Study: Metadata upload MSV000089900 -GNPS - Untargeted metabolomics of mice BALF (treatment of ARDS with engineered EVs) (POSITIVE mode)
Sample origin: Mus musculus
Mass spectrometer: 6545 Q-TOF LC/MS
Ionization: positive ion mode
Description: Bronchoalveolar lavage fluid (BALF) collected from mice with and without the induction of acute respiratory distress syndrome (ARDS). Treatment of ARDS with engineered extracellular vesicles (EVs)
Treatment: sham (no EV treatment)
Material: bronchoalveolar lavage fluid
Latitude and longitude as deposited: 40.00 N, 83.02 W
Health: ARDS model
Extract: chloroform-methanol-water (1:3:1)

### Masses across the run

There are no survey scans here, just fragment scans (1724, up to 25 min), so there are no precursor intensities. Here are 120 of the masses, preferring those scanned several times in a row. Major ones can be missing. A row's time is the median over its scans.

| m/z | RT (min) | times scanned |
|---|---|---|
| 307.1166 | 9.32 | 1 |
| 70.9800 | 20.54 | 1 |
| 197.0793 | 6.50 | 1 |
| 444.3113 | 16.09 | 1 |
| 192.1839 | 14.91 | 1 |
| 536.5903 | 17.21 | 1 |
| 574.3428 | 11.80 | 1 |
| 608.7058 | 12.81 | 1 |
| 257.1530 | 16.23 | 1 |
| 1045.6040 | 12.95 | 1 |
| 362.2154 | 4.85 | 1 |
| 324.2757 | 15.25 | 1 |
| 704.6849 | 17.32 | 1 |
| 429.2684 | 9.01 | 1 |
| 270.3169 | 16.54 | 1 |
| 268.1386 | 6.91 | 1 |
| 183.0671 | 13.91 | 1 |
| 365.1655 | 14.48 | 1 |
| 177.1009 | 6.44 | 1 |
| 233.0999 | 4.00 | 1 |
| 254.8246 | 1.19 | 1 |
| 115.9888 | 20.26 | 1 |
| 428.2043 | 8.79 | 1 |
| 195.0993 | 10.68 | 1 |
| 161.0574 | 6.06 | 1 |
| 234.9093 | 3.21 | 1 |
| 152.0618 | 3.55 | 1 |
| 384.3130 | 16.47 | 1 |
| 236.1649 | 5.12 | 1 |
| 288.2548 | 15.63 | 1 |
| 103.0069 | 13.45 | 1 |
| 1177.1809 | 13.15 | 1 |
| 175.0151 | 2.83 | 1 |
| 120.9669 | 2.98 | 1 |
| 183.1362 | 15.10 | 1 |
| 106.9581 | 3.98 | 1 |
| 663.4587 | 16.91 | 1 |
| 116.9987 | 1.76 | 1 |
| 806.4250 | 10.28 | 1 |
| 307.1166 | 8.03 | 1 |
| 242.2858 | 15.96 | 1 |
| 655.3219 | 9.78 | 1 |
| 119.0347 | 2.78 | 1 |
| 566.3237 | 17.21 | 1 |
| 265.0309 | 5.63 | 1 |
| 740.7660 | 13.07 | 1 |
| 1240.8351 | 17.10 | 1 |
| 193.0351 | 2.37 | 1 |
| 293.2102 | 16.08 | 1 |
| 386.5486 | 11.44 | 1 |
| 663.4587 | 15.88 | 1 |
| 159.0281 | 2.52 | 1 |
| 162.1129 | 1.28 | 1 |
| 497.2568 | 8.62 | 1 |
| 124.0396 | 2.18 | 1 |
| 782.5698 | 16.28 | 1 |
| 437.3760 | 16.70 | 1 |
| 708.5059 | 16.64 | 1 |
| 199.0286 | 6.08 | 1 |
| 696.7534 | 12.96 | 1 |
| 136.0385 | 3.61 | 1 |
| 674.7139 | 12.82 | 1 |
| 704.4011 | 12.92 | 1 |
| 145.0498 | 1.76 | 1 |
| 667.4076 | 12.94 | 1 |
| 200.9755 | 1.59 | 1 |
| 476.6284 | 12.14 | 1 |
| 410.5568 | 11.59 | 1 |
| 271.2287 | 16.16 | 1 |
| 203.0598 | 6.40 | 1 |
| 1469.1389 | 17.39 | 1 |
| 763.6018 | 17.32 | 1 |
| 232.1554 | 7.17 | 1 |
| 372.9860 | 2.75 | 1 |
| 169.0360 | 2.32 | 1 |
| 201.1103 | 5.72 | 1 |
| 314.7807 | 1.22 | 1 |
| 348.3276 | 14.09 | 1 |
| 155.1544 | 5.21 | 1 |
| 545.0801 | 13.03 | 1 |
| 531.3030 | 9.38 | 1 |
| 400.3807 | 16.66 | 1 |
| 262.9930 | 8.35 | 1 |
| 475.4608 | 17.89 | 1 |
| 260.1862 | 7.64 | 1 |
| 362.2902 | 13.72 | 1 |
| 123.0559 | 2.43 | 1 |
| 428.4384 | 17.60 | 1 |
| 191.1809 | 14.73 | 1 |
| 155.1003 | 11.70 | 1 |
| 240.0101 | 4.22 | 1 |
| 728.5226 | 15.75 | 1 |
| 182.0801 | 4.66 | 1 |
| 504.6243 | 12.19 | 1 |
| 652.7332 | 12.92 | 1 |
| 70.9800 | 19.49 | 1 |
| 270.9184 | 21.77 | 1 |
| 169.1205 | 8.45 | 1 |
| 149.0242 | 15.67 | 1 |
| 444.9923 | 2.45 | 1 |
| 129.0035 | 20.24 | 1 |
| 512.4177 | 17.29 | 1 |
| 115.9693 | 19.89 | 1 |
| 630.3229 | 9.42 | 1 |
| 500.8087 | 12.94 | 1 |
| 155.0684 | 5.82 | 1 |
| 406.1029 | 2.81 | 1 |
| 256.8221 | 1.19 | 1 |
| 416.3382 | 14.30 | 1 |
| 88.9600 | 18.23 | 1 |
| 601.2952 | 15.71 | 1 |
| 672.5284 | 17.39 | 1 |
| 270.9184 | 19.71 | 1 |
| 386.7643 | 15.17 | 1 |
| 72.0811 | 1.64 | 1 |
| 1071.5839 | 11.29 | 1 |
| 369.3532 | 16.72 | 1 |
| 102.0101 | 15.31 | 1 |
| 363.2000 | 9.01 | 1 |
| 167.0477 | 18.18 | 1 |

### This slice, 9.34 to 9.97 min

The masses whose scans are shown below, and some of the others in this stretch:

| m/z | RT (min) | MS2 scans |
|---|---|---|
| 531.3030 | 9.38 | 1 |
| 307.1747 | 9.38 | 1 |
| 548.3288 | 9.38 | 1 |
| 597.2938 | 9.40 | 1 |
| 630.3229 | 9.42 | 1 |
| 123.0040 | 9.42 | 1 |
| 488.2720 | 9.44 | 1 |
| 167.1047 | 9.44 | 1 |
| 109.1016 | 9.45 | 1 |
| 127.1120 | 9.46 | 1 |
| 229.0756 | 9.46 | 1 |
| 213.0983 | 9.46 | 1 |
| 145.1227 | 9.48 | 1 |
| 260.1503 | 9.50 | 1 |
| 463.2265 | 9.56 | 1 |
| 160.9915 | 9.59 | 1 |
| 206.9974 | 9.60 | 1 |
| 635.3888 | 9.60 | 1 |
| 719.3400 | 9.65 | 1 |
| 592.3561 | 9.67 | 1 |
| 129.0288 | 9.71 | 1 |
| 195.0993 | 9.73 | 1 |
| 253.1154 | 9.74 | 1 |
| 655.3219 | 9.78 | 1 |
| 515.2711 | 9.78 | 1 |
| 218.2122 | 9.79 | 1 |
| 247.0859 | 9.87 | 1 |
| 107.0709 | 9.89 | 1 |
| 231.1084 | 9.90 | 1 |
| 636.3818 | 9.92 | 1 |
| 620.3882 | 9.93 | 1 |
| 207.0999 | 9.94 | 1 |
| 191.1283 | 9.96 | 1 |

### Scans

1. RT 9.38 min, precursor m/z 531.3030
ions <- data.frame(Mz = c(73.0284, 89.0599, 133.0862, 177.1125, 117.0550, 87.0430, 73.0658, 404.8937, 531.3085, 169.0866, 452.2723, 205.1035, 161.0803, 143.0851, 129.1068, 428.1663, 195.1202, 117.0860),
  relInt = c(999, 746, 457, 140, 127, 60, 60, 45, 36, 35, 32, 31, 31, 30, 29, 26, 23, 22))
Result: Ion formula probably C23H47O13+.
Structure candidates for C23H46O13 [M+H]+, most likely first: O=C(O)CCOCCOCCOCCOCCOCCOCCOCCOCCOCCOCCO: 11%; O=COCCOCCOCCOCCOCCOCCOCCOCCOCCOCCOCCO (in silico): 7%; COC(=O)COCCOCCOCCOCCOCCOCCOCCOCCOCCOCCO: 6%; other: 76%
Annotated peaks: 73.0284 = C3H5O2+; 73.0658 = C4H9O+; 89.0599 = C4H9O2+; 117.0550 = C5H9O3+; 133.0862 = C6H13O3+; 177.1125 = C8H17O4+; 531.3085 = C23H47O13+ (precursor)

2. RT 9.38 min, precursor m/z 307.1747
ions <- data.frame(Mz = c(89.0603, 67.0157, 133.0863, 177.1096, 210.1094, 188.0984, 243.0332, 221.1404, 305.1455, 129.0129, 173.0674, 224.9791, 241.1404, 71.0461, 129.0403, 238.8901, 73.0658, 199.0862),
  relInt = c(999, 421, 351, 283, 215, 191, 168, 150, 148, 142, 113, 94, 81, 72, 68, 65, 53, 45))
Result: No confident formula. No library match.

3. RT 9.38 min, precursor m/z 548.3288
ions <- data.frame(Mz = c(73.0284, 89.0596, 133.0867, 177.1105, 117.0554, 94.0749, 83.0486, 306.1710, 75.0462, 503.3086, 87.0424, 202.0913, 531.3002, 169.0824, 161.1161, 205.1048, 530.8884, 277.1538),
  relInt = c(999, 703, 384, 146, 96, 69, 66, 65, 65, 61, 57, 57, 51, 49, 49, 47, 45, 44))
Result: Likely formula C23H46O13 ([M+NH4]+, ion C23H50NO13+). Likely class: Carboxylic acids and derivatives.
Structure candidates for C23H46O13 [M+NH4]+, most likely first: O=COCCOCCOCCOCCOCCOCCOCCOCCOCCOCCOCCO (in silico): 20%; other: 80%
Annotated peaks: 73.0284 = C3H5O2+; 83.0486 = C5H7O+; 89.0596 = C4H9O2+; 117.0554 = C5H9O3+; 133.0867 = C6H13O3+; 503.3086 = C22H47O12+ loss of CH3NO; 531.3002 = C23H47O13+ loss of NH3

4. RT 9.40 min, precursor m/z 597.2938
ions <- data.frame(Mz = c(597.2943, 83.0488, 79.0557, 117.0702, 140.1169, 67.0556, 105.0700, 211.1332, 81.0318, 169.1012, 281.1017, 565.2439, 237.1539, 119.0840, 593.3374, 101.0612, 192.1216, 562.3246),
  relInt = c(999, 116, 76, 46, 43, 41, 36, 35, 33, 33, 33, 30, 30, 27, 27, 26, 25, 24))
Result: Ion formula probably C30H45O12+.

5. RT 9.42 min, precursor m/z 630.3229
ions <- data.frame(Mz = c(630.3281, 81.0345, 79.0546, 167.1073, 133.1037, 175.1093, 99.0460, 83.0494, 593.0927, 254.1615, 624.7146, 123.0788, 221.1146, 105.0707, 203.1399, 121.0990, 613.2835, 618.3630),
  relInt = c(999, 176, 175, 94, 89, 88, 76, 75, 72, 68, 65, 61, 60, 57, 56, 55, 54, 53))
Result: No confident formula. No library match.

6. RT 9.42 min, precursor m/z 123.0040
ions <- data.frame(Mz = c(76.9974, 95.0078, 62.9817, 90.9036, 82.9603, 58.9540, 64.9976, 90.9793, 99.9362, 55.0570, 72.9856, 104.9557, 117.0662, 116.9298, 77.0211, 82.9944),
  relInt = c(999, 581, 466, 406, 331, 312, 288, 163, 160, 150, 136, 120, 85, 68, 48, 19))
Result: Neutral losses: CO to 95.0078, CH2O2 to 76.9974, C2H4O2 to 62.9817. No confident formula. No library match.

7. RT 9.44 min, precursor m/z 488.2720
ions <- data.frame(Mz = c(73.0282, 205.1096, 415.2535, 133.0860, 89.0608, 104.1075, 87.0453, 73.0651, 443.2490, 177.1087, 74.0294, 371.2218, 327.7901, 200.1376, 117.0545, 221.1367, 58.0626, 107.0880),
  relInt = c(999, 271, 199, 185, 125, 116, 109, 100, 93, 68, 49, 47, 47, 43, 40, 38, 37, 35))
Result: Ion formula probably C20H42NO12+.
Annotated peaks: 73.0282 = C3H5O2+; 73.0651 = C4H9O+; 89.0608 = C4H9O2+; 117.0545 = C5H9O3+; 133.0860 = C6H13O3+; 205.1096 = C12H15NO2+•; 415.2535 = C18H39O10+ loss of C2H3NO2; 443.2490 = C19H39O11+ loss of CH3NO

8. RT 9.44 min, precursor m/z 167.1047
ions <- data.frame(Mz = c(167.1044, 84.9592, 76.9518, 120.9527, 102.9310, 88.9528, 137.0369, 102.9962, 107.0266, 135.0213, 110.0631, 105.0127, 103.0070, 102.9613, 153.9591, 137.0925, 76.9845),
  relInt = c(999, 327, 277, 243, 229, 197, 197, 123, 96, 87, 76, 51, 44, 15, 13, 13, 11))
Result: Composition C8H16NaO2+; not identified further. Another ion of the same compound would help confirm this. Much of the strong signal is not assigned to this ion.

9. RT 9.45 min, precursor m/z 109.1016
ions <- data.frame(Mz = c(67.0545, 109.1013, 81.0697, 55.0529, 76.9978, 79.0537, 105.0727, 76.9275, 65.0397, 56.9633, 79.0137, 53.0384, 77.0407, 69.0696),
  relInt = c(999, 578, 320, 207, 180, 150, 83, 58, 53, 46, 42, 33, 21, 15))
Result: Composition C8H13+; not identified further.
Annotated peaks: 67.0545 = C5H7+ loss of C3H6; 79.0537 = C6H7+ loss of C2H6; 81.0697 = C6H9+ loss of C2H4; 109.1013 = C8H13+ (precursor)

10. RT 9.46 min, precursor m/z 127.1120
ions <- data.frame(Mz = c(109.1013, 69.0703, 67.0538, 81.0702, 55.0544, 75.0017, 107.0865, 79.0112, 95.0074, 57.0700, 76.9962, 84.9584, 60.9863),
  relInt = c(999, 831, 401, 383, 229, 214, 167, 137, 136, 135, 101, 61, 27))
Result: Likely formula C8H14O ([M+H]+, ion C8H15O+). Likely class: Organooxygen compounds.
Structure candidates for C8H14O [M+H]+, most likely first: sulcatone, CC(=O)CCC=C(C)C: 22%; 5-Octen-2-one, CCC=CCCC(C)=O: 7%; 3,3-dimethylcyclohexan-1-one, CC1(C)CCCC(=O)C1: 4%; 5-Methyl-5-hepten-2-one, CC=C(C)CCC(C)=O: 3%; other: 64%
Annotated peaks: 55.0544 = C4H7+ loss of C4H8O; 57.0700 = C4H9+ loss of C4H6O; 67.0538 = C5H7+ loss of C3H8O; 69.0703 = C5H9+ loss of C3H6O; 81.0702 = C6H9+ loss of C2H6O; 109.1013 = C8H13+ loss of H2O

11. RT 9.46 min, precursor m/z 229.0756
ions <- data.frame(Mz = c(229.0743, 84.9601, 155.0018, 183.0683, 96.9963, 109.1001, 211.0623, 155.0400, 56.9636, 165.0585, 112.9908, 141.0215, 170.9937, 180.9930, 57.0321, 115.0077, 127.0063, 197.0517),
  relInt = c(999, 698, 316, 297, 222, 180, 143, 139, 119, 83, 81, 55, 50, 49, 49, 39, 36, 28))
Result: Probably not a sample metabolite as such: calcium adduct ion, CaC9H17O4+.

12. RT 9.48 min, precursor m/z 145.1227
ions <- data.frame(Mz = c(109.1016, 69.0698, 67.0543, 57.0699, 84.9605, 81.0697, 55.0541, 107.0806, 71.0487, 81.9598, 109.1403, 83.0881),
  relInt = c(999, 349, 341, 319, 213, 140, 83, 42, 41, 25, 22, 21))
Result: Likely formula C8H16O2 ([M+H]+, ion C8H17O2+).
Annotated peaks: 55.0541 = C4H7+ loss of C4H10O2; 57.0699 = C4H9+ loss of C4H8O2; 67.0543 = C5H7+; 69.0698 = C5H9+ loss of C3H8O2; 71.0487 = C4H7O+ loss of C4H10O; 81.0697 = C6H9+; 109.1016 = C8H13+ loss of 2 H2O

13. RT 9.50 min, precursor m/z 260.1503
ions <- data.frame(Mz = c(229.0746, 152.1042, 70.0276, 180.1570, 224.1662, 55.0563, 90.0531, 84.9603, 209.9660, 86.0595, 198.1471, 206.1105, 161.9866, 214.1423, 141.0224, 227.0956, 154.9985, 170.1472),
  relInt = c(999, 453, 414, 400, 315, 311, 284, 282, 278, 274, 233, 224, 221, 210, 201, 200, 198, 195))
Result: No confident formula. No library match.

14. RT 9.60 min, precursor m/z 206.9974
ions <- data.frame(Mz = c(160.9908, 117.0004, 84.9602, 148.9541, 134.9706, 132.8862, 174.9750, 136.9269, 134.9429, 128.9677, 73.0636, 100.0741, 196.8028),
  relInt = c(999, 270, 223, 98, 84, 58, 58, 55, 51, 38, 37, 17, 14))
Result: Probably not a sample metabolite as such: calcium adduct ion, CaC8H7O4+.

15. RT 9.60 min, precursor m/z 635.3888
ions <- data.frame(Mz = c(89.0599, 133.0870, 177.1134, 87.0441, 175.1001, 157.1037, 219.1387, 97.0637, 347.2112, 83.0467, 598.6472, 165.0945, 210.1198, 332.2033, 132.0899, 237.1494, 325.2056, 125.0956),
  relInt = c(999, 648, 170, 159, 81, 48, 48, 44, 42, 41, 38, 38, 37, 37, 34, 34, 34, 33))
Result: Likely HO-PEG14-OH, OCCOCCOCCOCCOCCOCCOCCOCCOCCOCCOCCOCCOCCOCCO (C28H58O15, [M+H]+). Likely class: Organooxygen compounds.
Structure candidates for C28H58O15 [M+H]+, most likely first: HO-PEG14-OH, OCCOCCOCCOCCOCCOCCOCCOCCOCCOCCOCCOCCOCCOCCO: 78%; other: 22%
Annotated peaks: 87.0441 = C4H7O2+; 89.0599 = C4H9O2+; 133.0870 = C6H13O3+; 177.1134 = C8H17O4+; 219.1387 = C14H19O2+

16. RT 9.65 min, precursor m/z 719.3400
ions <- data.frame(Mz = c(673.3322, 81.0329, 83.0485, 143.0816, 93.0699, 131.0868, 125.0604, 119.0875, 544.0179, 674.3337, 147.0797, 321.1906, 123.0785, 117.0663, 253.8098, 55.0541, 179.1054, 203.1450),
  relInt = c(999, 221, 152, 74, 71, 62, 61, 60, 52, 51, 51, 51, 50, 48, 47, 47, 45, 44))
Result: Neutral losses: CH2O2 to 673.3322. No confident formula. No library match.

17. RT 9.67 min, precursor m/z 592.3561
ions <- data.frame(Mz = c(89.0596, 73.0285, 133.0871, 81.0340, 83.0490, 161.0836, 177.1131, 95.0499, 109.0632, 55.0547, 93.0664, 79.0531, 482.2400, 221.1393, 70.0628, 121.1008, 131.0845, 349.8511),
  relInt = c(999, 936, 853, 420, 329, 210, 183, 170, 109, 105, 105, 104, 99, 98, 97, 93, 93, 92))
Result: Composition C25H54NO14+; not identified further. Another ion of the same compound would help confirm this.
Annotated peaks: 55.0547 = C4H7+; 73.0285 = C3H5O2+; 81.0340 = C5H5O+; 83.0490 = C5H7O+; 89.0596 = C4H9O2+; 95.0499 = C6H7O+; 121.1008 = C9H13+; 133.0871 = C6H13O3+; 161.0836 = C10H11NO+•; 177.1131 = C8H17O4+; 221.1393 = C10H21O5+

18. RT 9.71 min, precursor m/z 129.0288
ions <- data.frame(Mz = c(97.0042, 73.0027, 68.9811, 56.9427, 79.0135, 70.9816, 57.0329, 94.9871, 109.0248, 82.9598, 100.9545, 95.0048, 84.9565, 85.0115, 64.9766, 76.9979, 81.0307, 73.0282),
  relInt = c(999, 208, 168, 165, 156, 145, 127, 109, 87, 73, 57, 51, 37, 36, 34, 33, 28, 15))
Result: Likely inorganic or metal-containing ion. A better scan would help confirm this.

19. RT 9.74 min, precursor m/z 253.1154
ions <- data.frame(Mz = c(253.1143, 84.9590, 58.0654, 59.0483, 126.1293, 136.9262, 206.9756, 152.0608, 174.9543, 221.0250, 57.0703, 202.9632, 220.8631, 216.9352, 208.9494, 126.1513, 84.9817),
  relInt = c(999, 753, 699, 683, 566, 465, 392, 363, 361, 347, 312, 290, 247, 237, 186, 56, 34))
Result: No confident formula. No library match.

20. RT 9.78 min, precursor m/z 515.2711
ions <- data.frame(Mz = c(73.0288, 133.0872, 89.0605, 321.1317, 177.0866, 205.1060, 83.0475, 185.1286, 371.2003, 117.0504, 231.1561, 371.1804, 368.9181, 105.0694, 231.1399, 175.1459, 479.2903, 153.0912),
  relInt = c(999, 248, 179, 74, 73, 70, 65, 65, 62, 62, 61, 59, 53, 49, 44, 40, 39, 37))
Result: Ion formula probably C22H43O13+. A better scan would help confirm this.
Structure candidates for C22H42O13 [M+H]+, most likely first: O=C(O)CCOCCOCCOCCOCCOCCOCCOCCOCCOCCC(=O)O: 27%; COC(=O)COCCOCCOCCOCCOCCOCCOCCOCCOCC(=O)OC: 6%; COC(=O)COCCOCCOCCOCCOCCOCCOCCOCCOCCC(=O)O: 4%; other: 63%
Annotated peaks: 73.0288 = C3H5O2+; 89.0605 = C4H9O2+; 105.0694 = C8H9+; 133.0872 = C6H13O3+; 231.1399 = C15H19O2+

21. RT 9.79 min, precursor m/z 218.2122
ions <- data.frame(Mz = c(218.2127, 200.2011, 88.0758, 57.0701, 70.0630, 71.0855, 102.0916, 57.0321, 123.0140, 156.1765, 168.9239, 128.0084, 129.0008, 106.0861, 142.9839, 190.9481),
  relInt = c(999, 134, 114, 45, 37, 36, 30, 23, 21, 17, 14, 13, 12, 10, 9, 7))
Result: [M+H]+ of C12H27NO2; best candidate, uncertain: 2-[2-hydroxyethyl(octyl)amino]ethanol, CCCCCCCCN(CCO)CCO. Likely class: Organonitrogen compounds.
Structure candidates, most likely first: 2-[2-hydroxyethyl(octyl)amino]ethanol, CCCCCCCCN(CCO)CCO as [M+H]+: 56%; Dodecanoic acid, CCCCCCCCCCCC(=O)O as [M+NH4]+: 7%; other: 37%
Annotated peaks: 57.0701 = C4H9+ loss of C8H19NO2; 71.0855 = C5H11+ loss of C7H17NO2; 88.0758 = C4H10NO+ loss of C8H18O; 102.0916 = C5H12NO+ loss of C7H16O; 106.0861 = C4H12NO2+ loss of C8H16; 200.2011 = C12H26NO+ loss of H2O; 218.2127 = C12H28NO2+ (precursor)

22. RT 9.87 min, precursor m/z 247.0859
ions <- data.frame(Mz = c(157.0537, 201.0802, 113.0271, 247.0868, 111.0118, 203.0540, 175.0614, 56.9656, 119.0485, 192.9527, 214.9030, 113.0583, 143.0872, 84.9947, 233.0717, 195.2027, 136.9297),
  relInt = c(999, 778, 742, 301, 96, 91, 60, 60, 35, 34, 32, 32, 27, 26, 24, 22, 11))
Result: Probably not a sample metabolite as such: calcium adduct ion, CaC9H19O5+.

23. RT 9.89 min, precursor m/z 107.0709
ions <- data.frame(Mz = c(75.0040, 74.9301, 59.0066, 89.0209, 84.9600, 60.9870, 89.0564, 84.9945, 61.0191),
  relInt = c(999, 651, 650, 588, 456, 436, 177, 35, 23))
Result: Ion formula probably C4H11O3+. Much of the strong signal is not assigned to this ion.

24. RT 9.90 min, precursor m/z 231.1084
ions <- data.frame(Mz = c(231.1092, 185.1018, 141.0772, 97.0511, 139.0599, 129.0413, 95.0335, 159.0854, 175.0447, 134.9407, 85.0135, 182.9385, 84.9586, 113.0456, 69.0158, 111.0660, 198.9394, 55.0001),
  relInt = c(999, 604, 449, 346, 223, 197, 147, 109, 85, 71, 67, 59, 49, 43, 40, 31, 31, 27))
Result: Neutral losses: CH2O2 to 185.1018, C4H8 to 175.0447. No confident formula. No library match.

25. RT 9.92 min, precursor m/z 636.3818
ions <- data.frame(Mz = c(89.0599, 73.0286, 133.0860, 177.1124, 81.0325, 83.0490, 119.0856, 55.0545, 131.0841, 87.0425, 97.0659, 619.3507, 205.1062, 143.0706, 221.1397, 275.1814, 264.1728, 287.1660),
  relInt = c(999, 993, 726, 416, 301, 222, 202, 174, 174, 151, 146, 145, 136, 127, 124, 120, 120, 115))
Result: [M+NH4]+ of C27H54O15; best candidate, uncertain: O=C(O)CCOCCOCCOCCOCCOCCOCCOCCOCCOCCOCCOCCOCCO.
Structure candidates for C27H54O15 [M+NH4]+, most likely first: O=C(O)CCOCCOCCOCCOCCOCCOCCOCCOCCOCCOCCOCCOCCO: 68%; other: 32%
Annotated peaks: 55.0545 = C4H7+; 73.0286 = C3H5O2+; 83.0490 = C5H7O+; 89.0599 = C4H9O2+; 97.0659 = C6H9O+; 119.0856 = C9H11+; 133.0860 = C6H13O3+; 143.0706 = C7H11O3+; 177.1124 = C8H17O4+; 221.1397 = C10H21O5+; 264.1728 = C16H24O3+•; 275.1814 = C21H23+; 287.1660 = C18H23O3+

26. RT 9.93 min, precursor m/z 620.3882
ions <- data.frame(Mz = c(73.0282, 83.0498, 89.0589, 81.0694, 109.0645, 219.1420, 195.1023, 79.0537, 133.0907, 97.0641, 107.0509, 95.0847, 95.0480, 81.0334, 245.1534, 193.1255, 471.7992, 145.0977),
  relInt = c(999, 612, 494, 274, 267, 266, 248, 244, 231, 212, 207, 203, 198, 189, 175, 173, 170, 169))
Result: No confident formula. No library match.

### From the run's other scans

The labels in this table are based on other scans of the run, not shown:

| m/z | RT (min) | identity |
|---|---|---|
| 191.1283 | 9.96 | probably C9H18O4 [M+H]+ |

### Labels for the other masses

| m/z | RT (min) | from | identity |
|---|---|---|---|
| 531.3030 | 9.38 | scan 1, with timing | probably [M+H]+ of the molecule that gives 548.3288 (C23H46O13), in a PEG-type series, so probably a contaminant |
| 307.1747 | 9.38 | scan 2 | unknown |
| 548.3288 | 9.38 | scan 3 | probably C23H46O13 [M+NH4]+, in a PEG-type series, so probably a contaminant |
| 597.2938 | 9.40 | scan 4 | tentatively C30H45O12+ |
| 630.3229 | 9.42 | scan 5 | unknown |
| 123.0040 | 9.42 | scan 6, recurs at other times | unknown (perhaps background, or a peak's tail) |
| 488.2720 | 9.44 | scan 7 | tentatively C20H42NO12+ |
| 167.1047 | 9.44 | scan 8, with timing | probably [M+Na]+ of the molecule that gives 145.1227 (C8H16O2) |
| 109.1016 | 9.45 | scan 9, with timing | probably [M+H-2H2O]+ of the molecule that gives 145.1227 (C8H16O2) |
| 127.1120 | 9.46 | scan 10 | probably C8H14O [M+H]+ |
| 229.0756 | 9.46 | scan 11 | probably a calcium adduct ion |
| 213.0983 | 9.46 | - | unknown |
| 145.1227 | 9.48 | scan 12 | probably C8H16O2 [M+H]+ |
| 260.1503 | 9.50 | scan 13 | unknown |
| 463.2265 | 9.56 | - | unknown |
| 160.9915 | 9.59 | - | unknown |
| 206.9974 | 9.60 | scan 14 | probably a calcium adduct ion |
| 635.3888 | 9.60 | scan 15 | likely HO-PEG14-OH, C28H58O15 [M+H]+, usually a lab contaminant |
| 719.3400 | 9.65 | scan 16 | unknown |
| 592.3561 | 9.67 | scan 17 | probably C25H54NO14+, in a PEG-type series, so probably a contaminant |
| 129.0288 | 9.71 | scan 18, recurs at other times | probably an inorganic or metal-containing ion (perhaps background, or a peak's tail) |
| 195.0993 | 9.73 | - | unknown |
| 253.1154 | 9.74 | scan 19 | unknown |
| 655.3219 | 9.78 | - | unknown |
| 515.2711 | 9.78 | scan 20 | tentatively C22H43O13+ |
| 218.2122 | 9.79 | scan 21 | tentatively 2-[2-hydroxyethyl(octyl)amino]ethanol, C12H27NO2 [M+H]+, usually a lab contaminant |
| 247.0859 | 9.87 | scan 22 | probably a calcium adduct ion |
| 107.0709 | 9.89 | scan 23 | tentatively C4H11O3+ (the spectrum may be mixed) |
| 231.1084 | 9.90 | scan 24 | unknown |
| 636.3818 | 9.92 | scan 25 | tentatively O=C(O)CCOCCOCCOCCOCCOCCOCCOCCOCCOCCOCCOCCOCCO, C27H54O15 [M+NH4]+, usually a lab contaminant |
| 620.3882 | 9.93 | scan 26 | unknown |
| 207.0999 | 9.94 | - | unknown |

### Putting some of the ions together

- At 9.38 min, 2 masses probably come from one molecule, C23H46O13, in a PEG-type series, so probably a contaminant: 548.3288 [M+NH4]+ and 531.3030 [M+H]+.
- At 9.48 min, 3 masses probably come from one molecule, C8H16O2: 145.1227 [M+H]+, 167.1047 [M+Na]+ and 109.1016 [M+H-2H2O]+.